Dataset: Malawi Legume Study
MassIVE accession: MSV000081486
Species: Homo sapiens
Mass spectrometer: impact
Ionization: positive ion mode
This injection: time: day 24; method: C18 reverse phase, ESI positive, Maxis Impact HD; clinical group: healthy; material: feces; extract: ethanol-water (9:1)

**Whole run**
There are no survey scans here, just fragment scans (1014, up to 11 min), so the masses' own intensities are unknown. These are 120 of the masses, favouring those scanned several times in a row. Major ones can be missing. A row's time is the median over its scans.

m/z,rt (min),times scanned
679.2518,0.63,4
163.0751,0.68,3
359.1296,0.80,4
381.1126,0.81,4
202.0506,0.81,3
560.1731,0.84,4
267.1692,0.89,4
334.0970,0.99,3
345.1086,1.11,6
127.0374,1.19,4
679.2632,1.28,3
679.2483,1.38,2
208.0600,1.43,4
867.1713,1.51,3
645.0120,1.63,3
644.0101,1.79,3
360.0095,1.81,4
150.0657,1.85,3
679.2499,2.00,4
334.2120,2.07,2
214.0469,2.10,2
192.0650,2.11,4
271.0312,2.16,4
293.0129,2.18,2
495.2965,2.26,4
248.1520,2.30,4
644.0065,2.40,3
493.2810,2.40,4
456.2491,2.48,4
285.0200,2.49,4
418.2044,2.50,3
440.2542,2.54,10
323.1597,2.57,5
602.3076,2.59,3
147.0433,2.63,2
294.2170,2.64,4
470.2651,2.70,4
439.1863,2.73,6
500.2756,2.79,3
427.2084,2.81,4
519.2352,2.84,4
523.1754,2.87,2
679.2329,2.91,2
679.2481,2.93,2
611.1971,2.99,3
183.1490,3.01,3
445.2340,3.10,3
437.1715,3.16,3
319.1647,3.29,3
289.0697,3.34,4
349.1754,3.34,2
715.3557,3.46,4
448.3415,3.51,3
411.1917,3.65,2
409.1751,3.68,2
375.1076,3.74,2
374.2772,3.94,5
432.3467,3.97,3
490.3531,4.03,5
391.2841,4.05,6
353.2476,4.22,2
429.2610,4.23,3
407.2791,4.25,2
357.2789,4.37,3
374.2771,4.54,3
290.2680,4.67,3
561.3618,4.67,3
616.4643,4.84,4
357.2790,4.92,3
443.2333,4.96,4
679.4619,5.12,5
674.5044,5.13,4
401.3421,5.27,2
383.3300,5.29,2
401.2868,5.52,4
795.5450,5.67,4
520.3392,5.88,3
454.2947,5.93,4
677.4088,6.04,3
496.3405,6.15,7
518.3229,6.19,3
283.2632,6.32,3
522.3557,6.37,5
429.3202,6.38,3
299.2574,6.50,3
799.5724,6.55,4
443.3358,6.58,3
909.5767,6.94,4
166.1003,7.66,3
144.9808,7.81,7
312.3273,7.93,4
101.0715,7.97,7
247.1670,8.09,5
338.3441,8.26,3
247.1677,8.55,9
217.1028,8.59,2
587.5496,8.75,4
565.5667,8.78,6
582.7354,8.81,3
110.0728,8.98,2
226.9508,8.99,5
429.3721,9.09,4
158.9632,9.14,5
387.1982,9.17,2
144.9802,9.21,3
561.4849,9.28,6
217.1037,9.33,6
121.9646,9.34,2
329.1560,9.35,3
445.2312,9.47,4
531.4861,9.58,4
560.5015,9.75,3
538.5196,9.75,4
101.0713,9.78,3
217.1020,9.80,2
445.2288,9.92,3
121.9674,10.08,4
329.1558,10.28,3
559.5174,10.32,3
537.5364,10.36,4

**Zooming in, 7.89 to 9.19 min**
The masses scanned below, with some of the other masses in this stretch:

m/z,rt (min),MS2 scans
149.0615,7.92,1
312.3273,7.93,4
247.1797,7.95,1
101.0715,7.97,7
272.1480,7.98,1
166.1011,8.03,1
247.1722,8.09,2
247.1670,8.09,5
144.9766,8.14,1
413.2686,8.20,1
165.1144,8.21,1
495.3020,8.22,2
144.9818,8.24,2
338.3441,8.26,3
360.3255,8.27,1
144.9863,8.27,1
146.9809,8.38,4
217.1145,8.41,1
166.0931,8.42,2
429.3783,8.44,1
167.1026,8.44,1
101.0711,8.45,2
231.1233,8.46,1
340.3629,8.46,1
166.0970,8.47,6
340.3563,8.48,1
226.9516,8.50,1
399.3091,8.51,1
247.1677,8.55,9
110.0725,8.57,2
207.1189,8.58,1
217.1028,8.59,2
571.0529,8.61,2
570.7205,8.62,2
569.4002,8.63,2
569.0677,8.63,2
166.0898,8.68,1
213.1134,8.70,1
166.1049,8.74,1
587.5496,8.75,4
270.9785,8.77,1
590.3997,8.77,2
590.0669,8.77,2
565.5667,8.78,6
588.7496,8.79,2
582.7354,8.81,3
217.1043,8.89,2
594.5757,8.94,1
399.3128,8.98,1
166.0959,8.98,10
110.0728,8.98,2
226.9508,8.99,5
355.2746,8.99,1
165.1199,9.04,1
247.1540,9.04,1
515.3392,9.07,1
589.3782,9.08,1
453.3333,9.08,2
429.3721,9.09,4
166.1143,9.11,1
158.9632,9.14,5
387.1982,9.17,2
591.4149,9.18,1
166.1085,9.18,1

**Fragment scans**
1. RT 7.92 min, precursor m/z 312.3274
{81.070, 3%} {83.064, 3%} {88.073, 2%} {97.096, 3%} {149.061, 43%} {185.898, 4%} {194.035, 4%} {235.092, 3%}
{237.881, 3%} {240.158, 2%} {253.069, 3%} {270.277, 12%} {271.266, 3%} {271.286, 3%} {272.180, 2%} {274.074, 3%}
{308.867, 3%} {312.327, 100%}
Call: Best ion formula, uncertain: C20H42NO+. A better scan would help confirm this.

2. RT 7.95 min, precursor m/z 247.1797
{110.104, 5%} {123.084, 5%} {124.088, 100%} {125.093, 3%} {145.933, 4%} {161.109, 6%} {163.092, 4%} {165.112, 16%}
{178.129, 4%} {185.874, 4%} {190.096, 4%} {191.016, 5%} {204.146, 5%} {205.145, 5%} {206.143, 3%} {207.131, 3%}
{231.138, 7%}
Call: Best ion formula, uncertain: C15H23N2O+.
Structure candidates for C15H22N2O [M+H]+, most likely first:
CC(=O)NCCCCNCC=Cc1ccccc1 (0.11)
other (0.89)

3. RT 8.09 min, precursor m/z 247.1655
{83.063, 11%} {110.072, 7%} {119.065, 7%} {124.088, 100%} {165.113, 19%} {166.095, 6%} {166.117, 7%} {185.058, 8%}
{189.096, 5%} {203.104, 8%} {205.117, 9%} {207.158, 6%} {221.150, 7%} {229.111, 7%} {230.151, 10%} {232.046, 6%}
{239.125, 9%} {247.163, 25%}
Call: Best ion formula, uncertain: C12H19N6+. A better scan would help confirm this.

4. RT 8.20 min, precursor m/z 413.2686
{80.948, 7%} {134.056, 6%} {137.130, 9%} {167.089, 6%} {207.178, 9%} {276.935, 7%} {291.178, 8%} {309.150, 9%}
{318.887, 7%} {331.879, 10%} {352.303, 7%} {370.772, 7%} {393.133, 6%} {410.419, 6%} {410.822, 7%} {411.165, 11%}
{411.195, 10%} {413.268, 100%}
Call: Best ion formula, uncertain: C24H38NaO4+. A better scan would help confirm this.

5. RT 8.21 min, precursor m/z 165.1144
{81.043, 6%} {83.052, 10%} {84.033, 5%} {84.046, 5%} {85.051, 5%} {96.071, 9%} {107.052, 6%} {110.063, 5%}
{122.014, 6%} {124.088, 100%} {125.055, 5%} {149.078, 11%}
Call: Formula candidates: C8H13N4+, score 0.08.

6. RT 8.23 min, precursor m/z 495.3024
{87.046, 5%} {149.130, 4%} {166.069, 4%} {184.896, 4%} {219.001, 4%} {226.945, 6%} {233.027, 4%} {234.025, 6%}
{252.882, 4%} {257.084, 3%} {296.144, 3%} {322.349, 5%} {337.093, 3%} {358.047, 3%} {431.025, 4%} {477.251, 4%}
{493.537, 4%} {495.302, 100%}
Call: Best ion formula, uncertain: C29H45NaO3P+. This ion alone may not settle the call.

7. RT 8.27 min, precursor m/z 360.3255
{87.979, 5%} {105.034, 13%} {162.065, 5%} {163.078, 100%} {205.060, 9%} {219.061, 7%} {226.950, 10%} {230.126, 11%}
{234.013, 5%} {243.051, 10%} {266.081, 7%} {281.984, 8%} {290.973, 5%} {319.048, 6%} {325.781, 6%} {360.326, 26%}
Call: Composition C22H43NNaO+; not identified further. This ion alone may not settle the call. Some main peaks are unassigned, so the spectrum may be mixed.

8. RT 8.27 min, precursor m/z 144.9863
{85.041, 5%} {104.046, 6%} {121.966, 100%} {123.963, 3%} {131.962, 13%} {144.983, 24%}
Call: Likely inorganic or metal-containing ion.

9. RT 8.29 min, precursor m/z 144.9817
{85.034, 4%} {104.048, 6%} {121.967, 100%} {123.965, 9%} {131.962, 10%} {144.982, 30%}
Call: Likely inorganic or metal-containing ion.

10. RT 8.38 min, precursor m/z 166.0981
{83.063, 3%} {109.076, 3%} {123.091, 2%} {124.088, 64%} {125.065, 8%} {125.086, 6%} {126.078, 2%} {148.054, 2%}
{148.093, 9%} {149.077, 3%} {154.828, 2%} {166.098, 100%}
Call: Neutral losses: C2H2O to 124.088. Formula candidates: C8H12N3O+, score 0.10.

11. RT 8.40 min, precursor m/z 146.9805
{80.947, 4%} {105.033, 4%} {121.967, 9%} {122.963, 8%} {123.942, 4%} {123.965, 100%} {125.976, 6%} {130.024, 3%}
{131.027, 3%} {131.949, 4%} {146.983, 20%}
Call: Likely inorganic or metal-containing ion.

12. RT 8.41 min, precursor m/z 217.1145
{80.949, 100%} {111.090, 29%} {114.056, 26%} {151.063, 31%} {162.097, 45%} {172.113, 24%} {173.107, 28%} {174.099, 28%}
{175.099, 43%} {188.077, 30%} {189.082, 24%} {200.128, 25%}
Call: Neutral losses: C2H4 to 189.082.

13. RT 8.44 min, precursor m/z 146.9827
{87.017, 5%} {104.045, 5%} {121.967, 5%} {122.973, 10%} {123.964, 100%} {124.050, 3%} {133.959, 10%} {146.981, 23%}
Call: Likely inorganic or metal-containing ion.

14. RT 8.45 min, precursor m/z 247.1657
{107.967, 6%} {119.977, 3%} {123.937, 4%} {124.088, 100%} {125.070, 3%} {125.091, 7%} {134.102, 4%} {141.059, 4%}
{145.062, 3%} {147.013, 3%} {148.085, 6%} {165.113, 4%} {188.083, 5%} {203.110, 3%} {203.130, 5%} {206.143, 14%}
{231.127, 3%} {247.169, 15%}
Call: Best ion formula, uncertain: C12H19N6+. A better scan would help confirm this. Some main peaks are unassigned, so the spectrum may be mixed.

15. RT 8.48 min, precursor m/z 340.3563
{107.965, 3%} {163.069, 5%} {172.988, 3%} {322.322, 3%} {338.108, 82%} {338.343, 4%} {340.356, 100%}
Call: Best ion formula, uncertain: C22H46NO+. A better scan would help confirm this.

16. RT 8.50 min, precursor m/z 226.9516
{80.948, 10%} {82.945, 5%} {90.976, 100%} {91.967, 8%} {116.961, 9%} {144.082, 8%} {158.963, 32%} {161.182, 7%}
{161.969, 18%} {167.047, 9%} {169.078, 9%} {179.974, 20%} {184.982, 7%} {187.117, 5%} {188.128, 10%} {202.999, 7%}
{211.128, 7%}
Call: Likely salt cluster ion.

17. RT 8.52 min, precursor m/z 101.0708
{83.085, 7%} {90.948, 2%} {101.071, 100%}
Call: Best ion formula, uncertain: C4H9N2O+.

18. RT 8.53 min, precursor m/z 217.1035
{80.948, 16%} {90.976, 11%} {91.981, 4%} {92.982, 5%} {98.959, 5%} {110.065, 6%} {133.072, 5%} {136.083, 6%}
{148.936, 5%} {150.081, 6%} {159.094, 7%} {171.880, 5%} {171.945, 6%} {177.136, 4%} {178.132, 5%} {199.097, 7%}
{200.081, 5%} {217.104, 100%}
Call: Likely inorganic or metal-containing ion. A better scan would help confirm this.

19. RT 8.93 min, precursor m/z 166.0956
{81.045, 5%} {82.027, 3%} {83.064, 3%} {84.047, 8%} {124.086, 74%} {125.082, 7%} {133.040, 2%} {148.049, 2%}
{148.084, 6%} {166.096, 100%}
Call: Neutral losses: C2H2O to 124.086. By mass alone: 81.045 C4H5N2+. Formula candidates: C6H13N3NaO+, score 0.09.

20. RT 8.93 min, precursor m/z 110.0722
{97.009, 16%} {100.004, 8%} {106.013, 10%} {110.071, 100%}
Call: Best ion formula, uncertain: C5H8N3+. A better scan would help confirm this.

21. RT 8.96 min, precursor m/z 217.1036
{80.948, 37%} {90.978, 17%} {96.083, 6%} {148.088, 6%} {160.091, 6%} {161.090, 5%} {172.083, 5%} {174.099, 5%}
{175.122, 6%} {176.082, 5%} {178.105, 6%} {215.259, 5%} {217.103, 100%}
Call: Likely inorganic or metal-containing ion. A better scan would help confirm this.

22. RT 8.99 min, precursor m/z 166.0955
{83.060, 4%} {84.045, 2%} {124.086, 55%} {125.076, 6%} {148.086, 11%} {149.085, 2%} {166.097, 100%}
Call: Neutral losses: H2O to 148.086. Formula candidates: C6H13N3NaO+, score 0.14.

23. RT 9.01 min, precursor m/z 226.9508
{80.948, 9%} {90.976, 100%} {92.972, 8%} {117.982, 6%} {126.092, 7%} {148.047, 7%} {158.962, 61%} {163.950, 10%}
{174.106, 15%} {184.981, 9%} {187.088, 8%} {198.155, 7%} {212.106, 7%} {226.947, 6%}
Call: Likely salt cluster ion.

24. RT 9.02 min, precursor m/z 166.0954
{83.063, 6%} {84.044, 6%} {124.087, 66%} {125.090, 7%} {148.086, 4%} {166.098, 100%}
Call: Likely formula C8H11N3O ([M+H]+, ion C8H12N3O+).
Structure candidates for C8H11N3O [M+H]+, most likely first:
CC(=O)Nc1ccc(C)c(N)n1 (in silico) (0.08)
CC(=O)Nc1cc(C)cc(N)n1 (in silico) (0.04)
CC(=O)Nc1nc(N)ccc1C (in silico) (0.03)
other (0.85)

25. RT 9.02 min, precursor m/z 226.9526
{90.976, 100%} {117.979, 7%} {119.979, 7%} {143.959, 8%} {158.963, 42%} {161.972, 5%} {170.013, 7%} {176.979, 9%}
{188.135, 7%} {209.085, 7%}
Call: Likely salt cluster ion.

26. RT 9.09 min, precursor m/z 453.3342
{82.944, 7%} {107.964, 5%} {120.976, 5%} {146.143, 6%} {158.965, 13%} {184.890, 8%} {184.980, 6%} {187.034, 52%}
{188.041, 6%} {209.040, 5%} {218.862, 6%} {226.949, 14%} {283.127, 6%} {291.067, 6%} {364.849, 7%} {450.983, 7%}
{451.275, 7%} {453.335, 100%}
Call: Best ion formula, uncertain: C30H45O3+. A better scan would help confirm this.

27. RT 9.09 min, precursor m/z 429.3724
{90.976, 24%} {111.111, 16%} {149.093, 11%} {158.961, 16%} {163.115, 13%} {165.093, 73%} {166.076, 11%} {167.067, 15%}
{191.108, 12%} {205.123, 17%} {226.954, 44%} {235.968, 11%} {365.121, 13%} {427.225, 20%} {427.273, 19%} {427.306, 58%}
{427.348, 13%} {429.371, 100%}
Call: Best ion formula, uncertain: C29H49O2+.

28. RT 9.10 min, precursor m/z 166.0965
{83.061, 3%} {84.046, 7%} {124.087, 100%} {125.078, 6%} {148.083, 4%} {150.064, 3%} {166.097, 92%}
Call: Formula candidates: C8H12N3O+, score 0.20.

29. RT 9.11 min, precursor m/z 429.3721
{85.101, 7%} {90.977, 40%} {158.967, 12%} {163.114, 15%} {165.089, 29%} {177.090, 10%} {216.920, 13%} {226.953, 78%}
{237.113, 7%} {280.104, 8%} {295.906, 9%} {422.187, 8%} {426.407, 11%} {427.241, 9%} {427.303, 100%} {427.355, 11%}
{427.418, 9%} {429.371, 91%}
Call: Best ion formula, uncertain: C29H49O2+. Some main peaks are unassigned, so the spectrum may be mixed.

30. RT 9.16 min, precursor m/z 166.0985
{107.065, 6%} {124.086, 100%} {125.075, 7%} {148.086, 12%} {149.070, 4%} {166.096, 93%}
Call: Formula candidates: C8H12N3O+, score 0.66. Top candidate: [M+H]+ of C8H11N3O. If C8H12N3O+: assigned ions: 148.086 C8H10N3+, 124.086 C6H10N3+.

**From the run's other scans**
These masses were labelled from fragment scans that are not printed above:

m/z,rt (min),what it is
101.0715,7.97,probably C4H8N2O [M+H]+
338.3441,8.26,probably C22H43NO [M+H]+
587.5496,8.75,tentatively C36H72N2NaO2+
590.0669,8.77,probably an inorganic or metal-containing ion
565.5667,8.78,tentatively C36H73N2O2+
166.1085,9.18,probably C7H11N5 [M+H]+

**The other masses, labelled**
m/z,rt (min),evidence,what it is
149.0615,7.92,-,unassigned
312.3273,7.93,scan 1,tentatively C20H42NO+
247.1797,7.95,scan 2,tentatively C15H23N2O+
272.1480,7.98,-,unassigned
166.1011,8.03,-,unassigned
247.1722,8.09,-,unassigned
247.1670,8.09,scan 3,tentatively C12H19N6+
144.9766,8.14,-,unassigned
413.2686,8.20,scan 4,tentatively C24H38NaO4+
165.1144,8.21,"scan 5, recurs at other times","unassigned (perhaps background, or a peak's tail)"
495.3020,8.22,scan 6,tentatively C29H45NaO3P+
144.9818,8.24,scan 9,probably an inorganic or metal-containing ion
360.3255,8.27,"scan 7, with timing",probably [M+Na]+ of the molecule that gives 338.3441 (C22H43NO)
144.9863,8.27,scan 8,probably an inorganic or metal-containing ion
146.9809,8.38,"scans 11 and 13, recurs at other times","probably an inorganic or metal-containing ion (perhaps background, or a peak's tail)"
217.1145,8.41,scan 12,unassigned
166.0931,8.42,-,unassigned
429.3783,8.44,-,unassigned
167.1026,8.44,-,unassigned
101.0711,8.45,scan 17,tentatively C4H9N2O+
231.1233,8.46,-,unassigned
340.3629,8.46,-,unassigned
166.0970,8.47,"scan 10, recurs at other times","unassigned (perhaps background, or a peak's tail)"
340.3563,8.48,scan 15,tentatively C22H46NO+
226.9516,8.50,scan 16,probably a salt cluster ion
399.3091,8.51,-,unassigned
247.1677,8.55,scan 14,tentatively C12H19N6+ (the spectrum may be mixed)
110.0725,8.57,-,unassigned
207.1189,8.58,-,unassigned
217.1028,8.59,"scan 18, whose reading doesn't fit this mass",unassigned
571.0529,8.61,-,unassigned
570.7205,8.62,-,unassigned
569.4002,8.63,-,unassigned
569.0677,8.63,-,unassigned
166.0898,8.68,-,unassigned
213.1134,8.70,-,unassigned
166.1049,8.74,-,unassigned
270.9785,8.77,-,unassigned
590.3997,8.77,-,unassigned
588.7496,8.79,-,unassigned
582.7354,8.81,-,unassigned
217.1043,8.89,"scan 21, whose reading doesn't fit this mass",unassigned
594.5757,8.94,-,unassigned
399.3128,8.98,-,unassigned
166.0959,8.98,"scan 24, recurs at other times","probably C8H11N3O [M+H]+ (perhaps background, or a peak's tail)"
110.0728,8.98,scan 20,tentatively C5H8N3+
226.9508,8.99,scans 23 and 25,probably a salt cluster ion
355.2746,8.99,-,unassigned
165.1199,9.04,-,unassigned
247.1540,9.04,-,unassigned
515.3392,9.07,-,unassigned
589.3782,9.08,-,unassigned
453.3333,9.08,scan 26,tentatively C30H45O3+
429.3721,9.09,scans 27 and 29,tentatively C29H49O2+
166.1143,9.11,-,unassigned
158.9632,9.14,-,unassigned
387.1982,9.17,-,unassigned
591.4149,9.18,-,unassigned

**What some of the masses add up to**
- At 8.26 min, 2 masses probably come from one molecule, C22H43NO: 338.3441 [M+H]+ and 360.3255 [M+Na]+.